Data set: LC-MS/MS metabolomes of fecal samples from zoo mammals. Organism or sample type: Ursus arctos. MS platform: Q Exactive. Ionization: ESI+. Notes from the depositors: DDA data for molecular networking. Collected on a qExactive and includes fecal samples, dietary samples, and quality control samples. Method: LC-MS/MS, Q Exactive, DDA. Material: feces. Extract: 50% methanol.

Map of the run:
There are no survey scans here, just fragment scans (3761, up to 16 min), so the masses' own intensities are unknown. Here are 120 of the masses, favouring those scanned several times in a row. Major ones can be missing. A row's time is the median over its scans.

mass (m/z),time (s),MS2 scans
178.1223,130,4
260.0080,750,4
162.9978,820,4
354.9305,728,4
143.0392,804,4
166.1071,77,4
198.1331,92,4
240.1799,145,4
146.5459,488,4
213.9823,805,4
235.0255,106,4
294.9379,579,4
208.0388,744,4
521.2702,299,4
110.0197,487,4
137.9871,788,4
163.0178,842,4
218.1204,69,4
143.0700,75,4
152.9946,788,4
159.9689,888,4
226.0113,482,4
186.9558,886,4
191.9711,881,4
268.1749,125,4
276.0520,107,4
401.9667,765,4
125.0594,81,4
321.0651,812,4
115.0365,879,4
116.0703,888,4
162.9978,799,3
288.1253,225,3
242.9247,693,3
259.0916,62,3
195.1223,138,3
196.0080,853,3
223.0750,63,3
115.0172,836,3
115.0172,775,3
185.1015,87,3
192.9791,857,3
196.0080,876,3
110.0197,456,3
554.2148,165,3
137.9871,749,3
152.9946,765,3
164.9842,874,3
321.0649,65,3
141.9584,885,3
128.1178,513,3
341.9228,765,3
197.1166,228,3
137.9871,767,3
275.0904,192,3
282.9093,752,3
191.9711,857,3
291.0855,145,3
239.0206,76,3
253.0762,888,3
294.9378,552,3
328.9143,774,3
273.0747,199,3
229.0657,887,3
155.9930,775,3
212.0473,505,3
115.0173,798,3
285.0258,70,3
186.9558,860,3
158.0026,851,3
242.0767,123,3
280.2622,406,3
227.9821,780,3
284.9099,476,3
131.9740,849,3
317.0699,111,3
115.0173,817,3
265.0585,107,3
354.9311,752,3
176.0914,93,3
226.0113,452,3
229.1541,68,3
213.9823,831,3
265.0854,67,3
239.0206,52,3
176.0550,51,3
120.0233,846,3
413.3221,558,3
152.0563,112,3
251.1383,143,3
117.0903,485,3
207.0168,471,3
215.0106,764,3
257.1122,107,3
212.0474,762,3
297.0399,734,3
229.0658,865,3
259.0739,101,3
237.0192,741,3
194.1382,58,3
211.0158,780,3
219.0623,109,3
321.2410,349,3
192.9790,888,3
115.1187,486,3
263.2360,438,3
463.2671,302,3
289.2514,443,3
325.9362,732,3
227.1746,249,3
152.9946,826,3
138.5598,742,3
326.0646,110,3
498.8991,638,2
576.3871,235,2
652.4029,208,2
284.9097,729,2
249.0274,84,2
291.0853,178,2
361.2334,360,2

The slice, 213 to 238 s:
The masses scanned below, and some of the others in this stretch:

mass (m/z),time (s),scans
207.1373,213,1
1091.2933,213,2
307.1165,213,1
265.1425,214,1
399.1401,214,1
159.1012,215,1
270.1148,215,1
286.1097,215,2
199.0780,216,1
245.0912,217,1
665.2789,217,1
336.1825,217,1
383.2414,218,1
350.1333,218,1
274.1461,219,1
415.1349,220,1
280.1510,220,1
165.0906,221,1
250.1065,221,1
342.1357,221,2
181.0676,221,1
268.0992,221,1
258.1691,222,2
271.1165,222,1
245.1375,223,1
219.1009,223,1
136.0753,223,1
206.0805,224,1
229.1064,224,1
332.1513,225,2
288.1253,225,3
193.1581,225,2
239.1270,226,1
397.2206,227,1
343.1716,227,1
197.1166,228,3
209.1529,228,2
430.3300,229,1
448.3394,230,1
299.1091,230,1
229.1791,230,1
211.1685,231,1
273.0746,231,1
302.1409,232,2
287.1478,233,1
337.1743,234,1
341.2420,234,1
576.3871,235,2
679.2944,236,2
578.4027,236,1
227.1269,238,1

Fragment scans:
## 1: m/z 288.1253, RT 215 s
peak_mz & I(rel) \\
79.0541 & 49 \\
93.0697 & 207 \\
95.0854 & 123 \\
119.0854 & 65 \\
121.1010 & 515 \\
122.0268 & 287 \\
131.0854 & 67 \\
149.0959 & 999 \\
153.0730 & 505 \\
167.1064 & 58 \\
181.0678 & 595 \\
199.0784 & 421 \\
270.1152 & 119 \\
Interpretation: Composition C13H22NO4S+; not identified further.
Annotated peaks: 79.0541 C6H7+; 93.0697 C7H9+; 95.0854 C7H11+; 119.0854 C9H11+; 121.1010 C9H13+; 122.0268 C3H8NO2S+; 131.0854 C10H11+; 149.0959 C10H13O+; 153.0730 C9H13S+; 167.1064 C10H15O2+; 181.0678 C10H13OS+; 199.0784 C10H15O2S+ loss of C3H7NO2; 270.1152 C13H20NO3S+ loss of H2O

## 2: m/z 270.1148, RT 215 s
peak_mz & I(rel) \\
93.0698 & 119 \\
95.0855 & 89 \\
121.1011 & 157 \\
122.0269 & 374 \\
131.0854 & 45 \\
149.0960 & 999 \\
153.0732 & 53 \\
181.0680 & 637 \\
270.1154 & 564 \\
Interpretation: Composition C13H20NO3S+; not identified further. Likely class: Carboxylic acids and derivatives.
Annotated peaks: 93.0698 C7H9+; 95.0855 C7H11+; 121.1011 C9H13+; 122.0269 C3H8NO2S+; 131.0854 C10H11+; 149.0960 C10H13O+; 153.0732 C9H13S+; 181.0680 C10H13OS+ loss of C3H7NO2; 270.1154 C13H20NO3S+ precursor

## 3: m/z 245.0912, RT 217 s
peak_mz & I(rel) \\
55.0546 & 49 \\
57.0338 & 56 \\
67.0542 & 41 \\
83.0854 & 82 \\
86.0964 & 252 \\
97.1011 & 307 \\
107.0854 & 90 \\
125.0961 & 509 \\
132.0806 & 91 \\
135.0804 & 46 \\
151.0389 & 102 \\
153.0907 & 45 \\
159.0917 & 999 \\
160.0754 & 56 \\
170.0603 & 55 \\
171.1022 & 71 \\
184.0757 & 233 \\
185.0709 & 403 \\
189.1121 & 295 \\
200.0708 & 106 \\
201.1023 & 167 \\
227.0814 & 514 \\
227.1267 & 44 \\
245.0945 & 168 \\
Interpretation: Tentative composition C13H13N2O3+.
Annotated peaks: 55.0546 C4H7+; 57.0338 C3H5O+; 67.0542 C5H7+; 132.0806 C9H10N+; 135.0804 C9H11O+; 151.0389 C8H7O3+ loss of C5H6N2; 159.0917 C10H11N2+ loss of C3H2O3; 160.0754 C10H10NO+ loss of C3H3NO2; 170.0603 C11H8NO+ loss of C2H5NO2; 184.0757 C12H10NO+ loss of CH3NO2; 185.0709 C11H9N2O+ loss of C2H4O2; 200.0708 C12H10NO2+ loss of CH3NO; 201.1023 C12H13N2O+ loss of CO2; 227.0814 C13H11N2O2+ loss of H2O; 245.0945 C13H13N2O3+ precursor

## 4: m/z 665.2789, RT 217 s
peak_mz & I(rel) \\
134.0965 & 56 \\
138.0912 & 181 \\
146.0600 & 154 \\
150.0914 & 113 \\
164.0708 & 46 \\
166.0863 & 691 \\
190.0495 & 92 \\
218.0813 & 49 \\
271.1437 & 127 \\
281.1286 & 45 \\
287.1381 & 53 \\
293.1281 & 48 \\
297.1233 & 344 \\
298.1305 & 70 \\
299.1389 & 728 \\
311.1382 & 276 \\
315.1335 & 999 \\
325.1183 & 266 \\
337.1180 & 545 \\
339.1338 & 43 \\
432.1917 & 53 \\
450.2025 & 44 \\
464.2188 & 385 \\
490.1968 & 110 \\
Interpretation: Composition C34H41N4O10+; not identified further. Likely class: Tetrapyrroles and derivatives.
Annotated peaks: 134.0965 C9H12N+; 138.0912 C8H12NO+; 146.0600 C9H8NO+; 150.0914 C9H12NO+; 164.0708 C9H10NO2+; 166.0863 C9H12NO2+; 190.0495 C10H8NO3+; 218.0813 C12H12NO3+; 271.1437 C16H19N2O2+; 281.1286 C17H17N2O2+; 287.1381 C16H19N2O3+; 293.1281 C18H17N2O2+; 297.1233 C17H17N2O3+; 299.1389 C17H19N2O3+; 311.1382 C18H19N2O3+; 315.1335 C17H19N2O4+; 325.1183 C18H17N2O4+; 337.1180 C19H17N2O4+; 339.1338 C19H19N2O4+; 432.1917 C25H26N3O4+; 450.2025 C25H28N3O5+; 464.2188 C26H30N3O5+; 490.1968 C27H28N3O6+

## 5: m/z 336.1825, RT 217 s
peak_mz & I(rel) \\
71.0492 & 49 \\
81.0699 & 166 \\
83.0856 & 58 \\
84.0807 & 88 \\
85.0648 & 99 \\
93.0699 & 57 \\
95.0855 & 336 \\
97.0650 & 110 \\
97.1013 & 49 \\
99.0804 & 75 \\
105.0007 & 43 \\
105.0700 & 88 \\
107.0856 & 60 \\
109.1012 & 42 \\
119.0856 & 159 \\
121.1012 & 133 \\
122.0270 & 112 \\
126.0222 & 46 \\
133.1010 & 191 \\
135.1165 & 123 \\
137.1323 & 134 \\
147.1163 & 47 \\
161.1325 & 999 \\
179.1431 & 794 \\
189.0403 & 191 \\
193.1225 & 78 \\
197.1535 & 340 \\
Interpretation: Ion C15H30NO5S+, likely [M+H]+ of C15H29NO5S; structure open.
Annotated peaks: 71.0492 C4H7O+; 81.0699 C6H9+; 83.0856 C6H11+; 84.0807 C5H10N+; 85.0648 C5H9O+; 93.0699 C7H9+; 95.0855 C7H11+; 97.0650 C6H9O+; 97.1013 C7H13+; 99.0804 C6H11O+; 105.0007 C3H5O2S+; 105.0700 C8H9+; 107.0856 C8H11+; 109.1012 C8H13+; 119.0856 C9H11+; 121.1012 C9H13+; 122.0270 C3H8NO2S+; 126.0222 C2H8NO3S+; 133.1010 C10H13+; 135.1165 C10H15+; 137.1323 C10H17+; 147.1163 C11H15+; 161.1325 C12H17+; 179.1431 C12H19O+; 193.1225 C12H17O2+; 197.1535 C12H21O2+

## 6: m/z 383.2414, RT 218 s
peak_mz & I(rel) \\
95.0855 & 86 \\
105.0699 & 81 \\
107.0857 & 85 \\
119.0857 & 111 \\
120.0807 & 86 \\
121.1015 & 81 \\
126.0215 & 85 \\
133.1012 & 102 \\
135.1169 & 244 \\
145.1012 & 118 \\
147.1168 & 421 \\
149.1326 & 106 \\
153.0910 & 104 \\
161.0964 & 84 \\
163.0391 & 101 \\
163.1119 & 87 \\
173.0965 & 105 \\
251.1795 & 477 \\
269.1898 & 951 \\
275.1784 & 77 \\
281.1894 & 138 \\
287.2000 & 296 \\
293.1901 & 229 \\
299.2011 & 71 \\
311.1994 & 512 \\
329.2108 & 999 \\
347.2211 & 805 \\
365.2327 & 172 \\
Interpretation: Composition C21H35O6+; not identified further. Likely class: Steroids and steroid derivatives.
Annotated peaks: 95.0855 C7H11+; 105.0699 C8H9+; 107.0857 C8H11+; 119.0857 C9H11+; 121.1015 C9H13+; 133.1012 C10H13+; 135.1169 C10H15+; 145.1012 C11H13+; 147.1168 C11H15+; 149.1326 C11H17+; 153.0910 C9H13O2+; 161.0964 C11H13O+; 163.0391 C9H7O3+; 163.1119 C11H15O+; 173.0965 C12H13O+; 251.1795 C19H23+; 269.1898 C19H25O+; 281.1894 C20H25O+; 287.2000 C19H27O2+; 293.1901 C21H25O+; 299.2011 C20H27O2+; 311.1994 C21H27O2+; 329.2108 C21H29O3+ loss of 3 H2O; 347.2211 C21H31O4+ loss of 2 H2O; 365.2327 C21H33O5+ loss of H2O

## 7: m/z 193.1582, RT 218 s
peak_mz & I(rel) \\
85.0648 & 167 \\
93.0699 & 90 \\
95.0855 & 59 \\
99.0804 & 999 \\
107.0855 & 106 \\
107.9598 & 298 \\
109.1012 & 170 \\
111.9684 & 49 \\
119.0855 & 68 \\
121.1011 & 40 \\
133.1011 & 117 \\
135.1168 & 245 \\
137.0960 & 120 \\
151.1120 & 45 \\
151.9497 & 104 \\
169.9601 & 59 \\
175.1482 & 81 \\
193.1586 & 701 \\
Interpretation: Composition C13H21O+; not identified further.
Annotated peaks: 85.0648 C5H9O+; 93.0699 C7H9+; 95.0855 C7H11+ loss of C6H10O; 99.0804 C6H11O+ loss of C7H10; 107.0855 C8H11+ loss of C5H10O; 109.1012 C8H13+ loss of C5H8O; 119.0855 C9H11+ loss of C4H10O; 121.1011 C9H13+ loss of C4H8O; 133.1011 C10H13+ loss of C3H8O; 135.1168 C10H15+ loss of C3H6O; 137.0960 C9H13O+ loss of C4H8; 151.1120 C10H15O+ loss of C3H6; 175.1482 C13H19+ loss of H2O; 193.1586 C13H21O+ precursor

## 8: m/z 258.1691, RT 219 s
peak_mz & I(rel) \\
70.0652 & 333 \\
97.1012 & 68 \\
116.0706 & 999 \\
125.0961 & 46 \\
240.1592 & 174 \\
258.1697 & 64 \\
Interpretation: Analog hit: 3-hydroxynonanoyl proline | CCCCCCC(O)CC(=O)N1CCCC1C(=O)O | [M+H]+ | delta -14.0157 | -CH2. 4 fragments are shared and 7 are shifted. Ion C13H24NO4+, neutral C13H23NO4. Suggests one CH2 fewer (demethylated form or lower homolog).
Annotated peaks: 70.0652 C4H8N+; 97.1012 C7H13+; 116.0706 C5H10NO2+; 125.0961 C8H13O+; 240.1592 C13H22NO3+ loss of H2O; 258.1697 C13H24NO4+ precursor

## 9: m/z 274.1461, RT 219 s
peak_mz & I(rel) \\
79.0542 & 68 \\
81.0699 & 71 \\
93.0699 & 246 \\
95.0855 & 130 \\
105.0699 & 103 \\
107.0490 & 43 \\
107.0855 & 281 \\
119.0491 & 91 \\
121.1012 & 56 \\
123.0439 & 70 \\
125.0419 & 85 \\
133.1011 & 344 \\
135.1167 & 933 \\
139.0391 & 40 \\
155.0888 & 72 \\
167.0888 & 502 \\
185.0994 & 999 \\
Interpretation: Composition C13H24NO3S+; not identified further.
Annotated peaks: 79.0542 C6H7+; 81.0699 C6H9+; 93.0699 C7H9+; 95.0855 C7H11+; 105.0699 C8H9+; 107.0490 C7H7O+; 107.0855 C8H11+; 119.0491 C8H7O+; 121.1012 C9H13+; 123.0439 C7H7O2+; 125.0419 C7H9S+; 133.1011 C10H13+; 135.1167 C10H15+; 139.0391 C7H7O3+; 155.0888 C9H15S+; 167.0888 C10H15S+; 185.0994 C10H17OS+ loss of C3H7NO2

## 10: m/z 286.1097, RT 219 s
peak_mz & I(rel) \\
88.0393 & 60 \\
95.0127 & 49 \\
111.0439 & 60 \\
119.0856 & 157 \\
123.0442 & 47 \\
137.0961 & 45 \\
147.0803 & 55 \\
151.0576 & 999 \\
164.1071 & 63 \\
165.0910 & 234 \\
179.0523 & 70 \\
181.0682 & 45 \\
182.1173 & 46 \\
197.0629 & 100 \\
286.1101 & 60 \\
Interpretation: Tentative composition C13H20NO4S+.
Annotated peaks: 88.0393 C3H6NO2+; 95.0127 C5H3O2+; 111.0439 C6H7O2+; 119.0856 C9H11+; 123.0442 C7H7O2+; 137.0961 C9H13O+; 147.0803 C10H11O+; 151.0576 C9H11S+; 164.1071 C10H14NO+; 165.0910 C10H13O2+; 179.0523 C10H11OS+; 181.0682 C10H13OS+; 182.1173 C10H16NO2+; 197.0629 C10H13O2S+ loss of C3H7NO2; 286.1101 C13H20NO4S+ precursor

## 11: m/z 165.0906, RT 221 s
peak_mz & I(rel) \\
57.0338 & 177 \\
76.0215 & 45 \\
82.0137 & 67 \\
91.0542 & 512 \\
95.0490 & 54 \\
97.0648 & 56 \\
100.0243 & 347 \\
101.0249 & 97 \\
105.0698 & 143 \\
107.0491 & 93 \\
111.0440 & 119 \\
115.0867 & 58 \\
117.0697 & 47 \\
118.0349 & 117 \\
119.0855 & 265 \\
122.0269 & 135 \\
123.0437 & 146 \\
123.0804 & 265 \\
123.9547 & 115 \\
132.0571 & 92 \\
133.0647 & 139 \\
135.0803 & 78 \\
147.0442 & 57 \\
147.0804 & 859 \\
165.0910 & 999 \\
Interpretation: Composition C10H13O2+; not identified further.
Possible structures for C10H12O2 [M+H]+ (probability): 0.26 Eugenol, C=CCc1ccc(O)c(OC)c1; 0.08 1-phenylethyl acetate, CC(=O)OC(C)c1ccccc1; 0.03 3-Hydroxy-4-phenylbutan-2-one, CC(=O)C(O)Cc1ccccc1; 0.63 none of these
Annotated peaks: 57.0338 C3H5O+; 91.0542 C7H7+ loss of C3H6O2; 95.0490 C6H7O+ loss of C4H6O; 97.0648 C6H9O+ loss of C4H4O; 105.0698 C8H9+ loss of C2H4O2; 107.0491 C7H7O+ loss of C3H6O; 111.0440 C6H7O2+ loss of C4H6; 117.0697 C9H9+ loss of CH4O2; 119.0855 C9H11+ loss of CH2O2; 123.0437 C7H7O2+ loss of C3H6; 123.0804 C8H11O+ loss of C2H2O; 132.0571 C9H8O+•; 133.0647 C9H9O+ loss of CH4O; 135.0803 C9H11O+ loss of CH2O; 147.0804 C10H11O+ loss of H2O; 165.0910 C10H13O2+ precursor

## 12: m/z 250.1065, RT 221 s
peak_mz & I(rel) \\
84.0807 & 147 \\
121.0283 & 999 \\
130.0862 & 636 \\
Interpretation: Ion C13H16NO4+, likely [M+H]+ of C13H15NO4; structure open.
Possible structures for C13H15NO4 [M+H]+ (probability): 0.12 1-(4-hydroxybenzoyl)piperidine-2-carboxylic acid, O=C(O)C1CCCCN1C(=O)c1ccc(O)cc1; 0.05 1-(4-hydroxybenzoyl)-2-methylpyrrolidine-2-carboxylic acid, CC1(C(=O)O)CCCN1C(=O)c1ccc(O)cc1; 0.83 none of these
Annotated peaks: 84.0807 C5H10N+; 121.0283 C7H5O2+; 130.0862 C6H12NO2+

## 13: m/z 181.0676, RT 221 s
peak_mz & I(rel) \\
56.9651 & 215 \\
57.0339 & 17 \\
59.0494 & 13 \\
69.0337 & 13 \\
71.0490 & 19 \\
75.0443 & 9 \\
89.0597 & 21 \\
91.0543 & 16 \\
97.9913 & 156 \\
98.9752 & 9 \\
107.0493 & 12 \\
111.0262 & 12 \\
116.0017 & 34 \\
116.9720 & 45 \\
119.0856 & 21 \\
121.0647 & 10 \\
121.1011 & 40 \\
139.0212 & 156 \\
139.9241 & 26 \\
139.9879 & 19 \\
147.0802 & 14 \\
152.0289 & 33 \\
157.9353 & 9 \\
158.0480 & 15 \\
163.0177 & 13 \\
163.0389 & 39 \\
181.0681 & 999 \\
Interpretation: Precursor loses C3H6 to 139.0212. By mass alone: 121.1011 C9H13+, 119.0856 C9H11+, 107.0493 C7H7O+, 91.0543 C7H7+, 71.0490 C4H7O+, 69.0337 C4H5O+, 57.0339 C3H5O+.

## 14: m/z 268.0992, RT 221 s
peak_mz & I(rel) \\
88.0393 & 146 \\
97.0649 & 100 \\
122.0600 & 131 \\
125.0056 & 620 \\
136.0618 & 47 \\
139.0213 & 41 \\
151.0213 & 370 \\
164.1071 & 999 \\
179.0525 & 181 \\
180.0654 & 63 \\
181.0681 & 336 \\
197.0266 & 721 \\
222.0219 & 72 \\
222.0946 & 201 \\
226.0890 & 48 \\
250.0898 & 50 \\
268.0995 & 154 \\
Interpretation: Tentative composition C13H18NO3S+.
Annotated peaks: 88.0393 C3H6NO2+; 97.0649 C6H9O+; 122.0600 C7H8NO+; 125.0056 C6H5OS+; 139.0213 C7H7OS+; 151.0213 C8H7OS+; 164.1071 C10H14NO+; 179.0525 C10H11OS+ loss of C3H7NO2; 180.0654 C9H10NO3+ loss of C4H8S; 181.0681 C10H13OS+ loss of C3H5NO2; 197.0266 C9H9O3S+ loss of C4H9N; 222.0946 C12H16NOS+ loss of CH2O2; 226.0890 C11H16NO2S+ loss of C2H2O; 250.0898 C13H16NO2S+ loss of H2O; 268.0995 C13H18NO3S+ precursor

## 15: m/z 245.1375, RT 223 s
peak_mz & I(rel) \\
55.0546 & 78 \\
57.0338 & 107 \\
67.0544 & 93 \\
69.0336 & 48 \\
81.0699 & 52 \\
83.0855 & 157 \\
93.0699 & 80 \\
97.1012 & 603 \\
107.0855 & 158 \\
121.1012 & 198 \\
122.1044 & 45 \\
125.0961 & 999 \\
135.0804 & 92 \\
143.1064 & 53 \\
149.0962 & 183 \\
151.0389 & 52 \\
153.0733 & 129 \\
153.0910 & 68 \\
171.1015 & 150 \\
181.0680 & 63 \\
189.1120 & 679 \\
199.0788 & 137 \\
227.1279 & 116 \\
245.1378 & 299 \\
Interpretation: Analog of Diethyl 2-methyl-3-oxosuccinate (CCOC(=O)C(=O)C(C)C(=O)OCC); mass difference +42.0470, +C3H6. (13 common, 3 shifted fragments) Formula C12H20O5, [M+H]+. The formula is firmer than the structure.
Annotated peaks: 55.0546 C4H7+; 57.0338 C3H5O+; 67.0544 C5H7+; 69.0336 C4H5O+; 81.0699 C6H9+; 83.0855 C6H11+; 93.0699 C7H9+; 97.1012 C7H13+; 107.0855 C8H11+; 121.1012 C9H13+; 125.0961 C8H13O+; 135.0804 C9H11O+; 153.0910 C9H13O2+ loss of C3H8O3; 171.1015 C9H15O3+ loss of C3H6O2; 189.1120 C9H17O4+ loss of C3H4O; 245.1378 C12H21O5+ precursor

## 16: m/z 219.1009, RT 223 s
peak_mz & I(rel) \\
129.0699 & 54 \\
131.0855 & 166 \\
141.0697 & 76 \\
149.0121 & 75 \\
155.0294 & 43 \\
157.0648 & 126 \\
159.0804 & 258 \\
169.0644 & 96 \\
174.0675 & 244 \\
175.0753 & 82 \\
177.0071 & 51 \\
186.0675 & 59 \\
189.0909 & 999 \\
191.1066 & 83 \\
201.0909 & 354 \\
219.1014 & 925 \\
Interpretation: Composition C13H15O3+; not identified further.
Annotated peaks: 129.0699 C10H9+ loss of C3H6O3; 131.0855 C10H11+ loss of C3H4O3; 141.0697 C11H9+ loss of C2H6O3; 157.0648 C11H9O+ loss of C2H6O2; 159.0804 C11H11O+ loss of C2H4O2; 169.0644 C12H9O+; 174.0675 C11H10O2+•; 175.0753 C11H11O2+ loss of C2H4O; 189.0909 C12H13O2+ loss of CH2O; 191.1066 C12H15O2+ loss of CO; 201.0909 C13H13O2+ loss of H2O; 219.1014 C13H15O3+ precursor

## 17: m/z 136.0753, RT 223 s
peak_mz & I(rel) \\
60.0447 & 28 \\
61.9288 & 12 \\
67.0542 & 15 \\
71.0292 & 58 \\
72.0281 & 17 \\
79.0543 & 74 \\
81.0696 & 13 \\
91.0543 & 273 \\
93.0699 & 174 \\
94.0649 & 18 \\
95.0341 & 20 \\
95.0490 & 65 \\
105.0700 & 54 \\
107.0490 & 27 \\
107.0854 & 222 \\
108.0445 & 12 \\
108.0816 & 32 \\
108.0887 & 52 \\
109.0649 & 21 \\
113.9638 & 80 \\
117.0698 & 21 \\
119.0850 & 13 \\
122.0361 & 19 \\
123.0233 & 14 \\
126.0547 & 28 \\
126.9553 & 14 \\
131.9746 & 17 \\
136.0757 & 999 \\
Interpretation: Composition C8H10NO+; not identified further.
Annotated peaks: 60.0447 C2H6NO+ loss of C6H4; 67.0542 C5H7+ loss of C3H3NO; 79.0543 C6H7+ loss of C2H3NO; 81.0696 C6H9+ loss of C2HNO; 91.0543 C7H7+ loss of CH3NO; 93.0699 C7H9+ loss of HNCO; 94.0649 C6H8N+ loss of C2H2O; 95.0490 C6H7O+ loss of C2H3N; 107.0490 C7H7O+ loss of CH3N; 108.0445 C6H6NO+ loss of C2H4; 108.0816 C7H10N+ loss of CO; 109.0649 C7H9O+ loss of HCN; 136.0757 C8H10NO+ precursor

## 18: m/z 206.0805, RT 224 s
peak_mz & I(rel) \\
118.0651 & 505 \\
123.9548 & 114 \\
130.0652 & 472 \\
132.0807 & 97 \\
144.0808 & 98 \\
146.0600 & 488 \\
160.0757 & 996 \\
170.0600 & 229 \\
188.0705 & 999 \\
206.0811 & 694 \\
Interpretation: Indolelactic acid, C11H11NO3, [M+H]+, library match (level 2). SMILES c12ccccc1[nH]cc2CC(O)C(=O)O. Belongs to Organoheterocyclic compounds > Indoles and derivatives.
Annotated peaks: 118.0651 C8H8N+ (*c1c[nH]c2ccccc12); 130.0652 C9H8N+ indolylmethyl (quinolinium); 132.0807 C9H10N+ (*Cc1c[nH]c2ccccc12); 144.0808 C10H10N+ loss of CH2O3; 146.0600 C9H8NO+ loss of C2H4O2; 160.0757 C10H10NO+ loss of CH2O2; 170.0600 C11H8NO+ loss of 2 H2O; 188.0705 C11H10NO2+ loss of H2O; 206.0811 C11H12NO3+ precursor

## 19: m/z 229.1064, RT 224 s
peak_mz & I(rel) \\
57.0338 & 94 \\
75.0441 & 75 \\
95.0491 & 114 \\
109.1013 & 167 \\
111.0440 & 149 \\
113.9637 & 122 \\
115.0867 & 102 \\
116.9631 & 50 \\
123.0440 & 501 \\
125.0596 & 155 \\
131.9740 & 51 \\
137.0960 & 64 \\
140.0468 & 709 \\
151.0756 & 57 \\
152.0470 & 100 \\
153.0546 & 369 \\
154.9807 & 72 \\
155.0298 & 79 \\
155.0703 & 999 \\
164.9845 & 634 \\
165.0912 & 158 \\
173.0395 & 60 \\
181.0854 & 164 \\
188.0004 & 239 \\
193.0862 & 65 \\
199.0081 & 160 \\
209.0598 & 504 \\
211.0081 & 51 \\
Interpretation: Ion C11H17O5+, likely [M+H]+ of C11H16O5; structure open.
Possible structures for C11H16O5 [M+H]+ (probability): 0.48 3-(2,6-dimethoxyphenoxy)propane-1,2-diol, COc1cccc(OC)c1OCC(O)CO; 0.05 3-(2,3-dimethoxyphenoxy)propane-1,2-diol, COc1cccc(OCC(O)CO)c1OC; 0.47 none of these
Annotated peaks: 57.0338 C3H5O+; 75.0441 C3H7O2+; 95.0491 C6H7O+; 109.1013 C8H13+; 111.0440 C6H7O2+; 123.0440 C7H7O2+; 125.0596 C7H9O2+; 137.0960 C9H13O+ loss of C2H4O4; 140.0468 C7H8O3+•; 151.0756 C9H11O2+ loss of C2H6O3; 152.0470 C8H8O3+•; 153.0546 C8H9O3+ loss of C3H8O2; 155.0703 C8H11O3+ loss of C3H6O2; 165.0912 C10H13O2+ loss of CH2O2 + H2O; 181.0854 C10H13O3+ loss of CH4O2; 193.0862 C11H13O3+ loss of 2 H2O

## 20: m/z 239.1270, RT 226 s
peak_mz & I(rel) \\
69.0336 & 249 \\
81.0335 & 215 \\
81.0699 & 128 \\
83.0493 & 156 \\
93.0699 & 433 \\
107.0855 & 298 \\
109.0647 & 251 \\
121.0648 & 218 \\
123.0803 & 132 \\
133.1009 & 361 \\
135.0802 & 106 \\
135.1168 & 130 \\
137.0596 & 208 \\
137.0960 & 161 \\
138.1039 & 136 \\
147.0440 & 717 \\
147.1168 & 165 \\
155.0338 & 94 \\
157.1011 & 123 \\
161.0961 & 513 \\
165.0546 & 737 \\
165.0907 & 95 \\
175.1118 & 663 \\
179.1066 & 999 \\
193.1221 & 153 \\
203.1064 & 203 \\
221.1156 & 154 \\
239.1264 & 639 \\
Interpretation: Ion C13H19O4+, likely [M+H]+ of C13H18O4; structure open.
Annotated peaks: 69.0336 C4H5O+; 81.0335 C5H5O+; 81.0699 C6H9+; 83.0493 C5H7O+; 93.0699 C7H9+; 107.0855 C8H11+; 109.0647 C7H9O+; 121.0648 C8H9O+; 123.0803 C8H11O+; 133.1009 C10H13+; 135.0802 C9H11O+; 135.1168 C10H15+; 137.0596 C8H9O2+; 137.0960 C9H13O+; 147.1168 C11H15+ loss of C2H4O4; 155.0338 C7H7O4+ loss of C6H12; 157.1011 C12H13+; 161.0961 C11H13O+ loss of C2H6O3; 165.0546 C9H9O3+ loss of C4H10O; 165.0907 C10H13O2+ loss of C3H6O2; 175.1118 C12H15O+ loss of CH2O2 + H2O; 179.1066 C11H15O2+ loss of C2H4O2; 193.1221 C12H17O2+ loss of CH2O2; 203.1064 C13H15O2+ loss of 2 H2O; 239.1264 C13H19O4+ precursor

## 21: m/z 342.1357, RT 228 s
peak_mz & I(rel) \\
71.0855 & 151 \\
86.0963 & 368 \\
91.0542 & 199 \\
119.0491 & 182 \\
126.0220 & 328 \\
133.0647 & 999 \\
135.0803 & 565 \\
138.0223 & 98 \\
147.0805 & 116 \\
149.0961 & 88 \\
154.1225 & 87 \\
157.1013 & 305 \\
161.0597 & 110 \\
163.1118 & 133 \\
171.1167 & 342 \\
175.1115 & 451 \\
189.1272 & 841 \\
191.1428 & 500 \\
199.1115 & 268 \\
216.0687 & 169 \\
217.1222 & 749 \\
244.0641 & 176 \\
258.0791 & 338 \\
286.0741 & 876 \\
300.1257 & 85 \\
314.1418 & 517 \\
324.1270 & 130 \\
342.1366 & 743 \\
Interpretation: Composition C16H24NO5S+; not identified further.
Annotated peaks: 71.0855 C5H11+; 86.0963 C5H12N+; 91.0542 C7H7+; 119.0491 C8H7O+; 126.0220 C2H8NO3S+; 133.0647 C9H9O+; 135.0803 C9H11O+; 138.0223 C3H8NO3S+; 147.0805 C10H11O+; 149.0961 C10H13O+; 154.1225 C9H16NO+; 157.1013 C12H13+; 161.0597 C10H9O2+; 163.1118 C11H15O+; 171.1167 C13H15+; 175.1115 C12H15O+; 189.1272 C13H17O+; 191.1428 C13H19O+; 199.1115 C14H15O+; 216.0687 C9H14NO3S+; 217.1222 C14H17O2+; 244.0641 C10H14NO4S+ loss of C6H10O; 258.0791 C11H16NO4S+ loss of C5H8O; 286.0741 C12H16NO5S+ loss of C4H8; 300.1257 C14H22NO4S+ loss of C2H2O; 314.1418 C15H24NO4S+ loss of CO; 324.1270 C16H22NO4S+ loss of H2O; 342.1366 C16H24NO5S+ precursor

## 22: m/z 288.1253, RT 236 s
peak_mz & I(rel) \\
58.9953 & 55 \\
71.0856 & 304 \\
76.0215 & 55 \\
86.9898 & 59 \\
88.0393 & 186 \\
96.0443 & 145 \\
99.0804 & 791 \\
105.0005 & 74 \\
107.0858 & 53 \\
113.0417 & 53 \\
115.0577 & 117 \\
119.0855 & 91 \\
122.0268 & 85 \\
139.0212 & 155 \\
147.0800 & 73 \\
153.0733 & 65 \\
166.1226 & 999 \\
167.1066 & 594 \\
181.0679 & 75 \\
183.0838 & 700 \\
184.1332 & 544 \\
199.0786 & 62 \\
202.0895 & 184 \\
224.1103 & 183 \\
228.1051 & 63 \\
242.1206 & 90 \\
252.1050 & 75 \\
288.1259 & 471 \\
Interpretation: Composition C13H22NO4S+; not identified further. Likely class: Carboxylic acids and derivatives.
Annotated peaks: 58.9953 C2H3S+; 71.0856 C5H11+; 76.0215 C2H6NS+; 86.9898 C3H3OS+; 88.0393 C3H6NO2+; 96.0443 C5H6NO+; 99.0804 C6H11O+; 105.0005 C3H5O2S+; 107.0858 C8H11+; 113.0417 C6H9S+; 115.0577 C6H11S+; 119.0855 C9H11+; 122.0268 C3H8NO2S+; 139.0212 C7H7OS+; 147.0800 C10H11O+; 153.0733 C9H13S+; 166.1226 C10H16NO+; 167.1066 C10H15O2+; 181.0679 C10H13OS+; 183.0838 C10H15OS+; 184.1332 C10H18NO2+; 199.0786 C10H15O2S+ loss of C3H7NO2; 202.0895 C9H16NO2S+ loss of C4H6O2; 224.1103 C12H18NOS+ loss of CH2O2 + H2O; 228.1051 C11H18NO2S+ loss of C2H4O2; 242.1206 C12H20NO2S+ loss of CH2O2; 252.1050 C13H18NO2S+ loss of 2 H2O; 288.1259 C13H22NO4S+ precursor

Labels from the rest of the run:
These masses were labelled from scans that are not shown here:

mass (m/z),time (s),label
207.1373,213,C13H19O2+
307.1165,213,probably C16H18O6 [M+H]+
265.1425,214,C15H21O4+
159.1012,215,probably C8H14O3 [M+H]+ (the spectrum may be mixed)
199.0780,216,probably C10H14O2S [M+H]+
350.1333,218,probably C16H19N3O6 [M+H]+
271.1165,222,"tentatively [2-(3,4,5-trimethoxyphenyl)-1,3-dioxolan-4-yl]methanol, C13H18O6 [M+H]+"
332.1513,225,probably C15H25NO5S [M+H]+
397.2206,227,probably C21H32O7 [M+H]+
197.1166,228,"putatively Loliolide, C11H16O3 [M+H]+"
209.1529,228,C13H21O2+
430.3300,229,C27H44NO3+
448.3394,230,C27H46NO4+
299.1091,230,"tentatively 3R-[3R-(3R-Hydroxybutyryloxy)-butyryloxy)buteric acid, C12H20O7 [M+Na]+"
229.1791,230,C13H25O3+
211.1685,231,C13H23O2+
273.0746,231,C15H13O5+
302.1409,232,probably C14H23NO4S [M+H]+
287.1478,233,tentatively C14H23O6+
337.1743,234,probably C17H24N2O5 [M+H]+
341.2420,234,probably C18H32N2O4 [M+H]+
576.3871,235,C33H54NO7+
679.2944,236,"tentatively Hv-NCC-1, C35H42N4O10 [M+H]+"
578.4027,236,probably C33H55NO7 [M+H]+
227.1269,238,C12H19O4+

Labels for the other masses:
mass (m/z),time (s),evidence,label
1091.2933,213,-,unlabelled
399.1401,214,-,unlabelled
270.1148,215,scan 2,C13H20NO3S+
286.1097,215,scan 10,tentatively C13H20NO4S+
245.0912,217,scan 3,tentatively C13H13N2O3+
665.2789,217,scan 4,C34H41N4O10+
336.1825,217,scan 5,probably C15H29NO5S [M+H]+
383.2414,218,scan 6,C21H35O6+
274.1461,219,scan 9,C13H24NO3S+
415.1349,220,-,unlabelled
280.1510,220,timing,probably [M+Na]+ of the molecule that gives 258.1691 (C13H23NO4)
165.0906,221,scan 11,C10H13O2+
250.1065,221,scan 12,probably C13H15NO4 [M+H]+
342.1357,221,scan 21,C16H24NO5S+
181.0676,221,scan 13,unlabelled
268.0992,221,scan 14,tentatively C13H18NO3S+
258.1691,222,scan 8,probably C13H23NO4 [M+H]+
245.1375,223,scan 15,probably C12H20O5 [M+H]+
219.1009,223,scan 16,C13H15O3+
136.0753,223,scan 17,C8H10NO+
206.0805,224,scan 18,"putatively Indolelactic acid, C11H11NO3 [M+H]+"
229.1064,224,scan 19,probably C11H16O5 [M+H]+
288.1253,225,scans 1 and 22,C13H22NO4S+
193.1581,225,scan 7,C13H21O+
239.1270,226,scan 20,probably C13H18O4 [M+H]+
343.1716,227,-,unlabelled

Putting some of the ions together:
- At 222 s, 2 masses probably come from one molecule, C13H23NO4: 258.1691 [M+H]+ and 280.1510 [M+Na]+.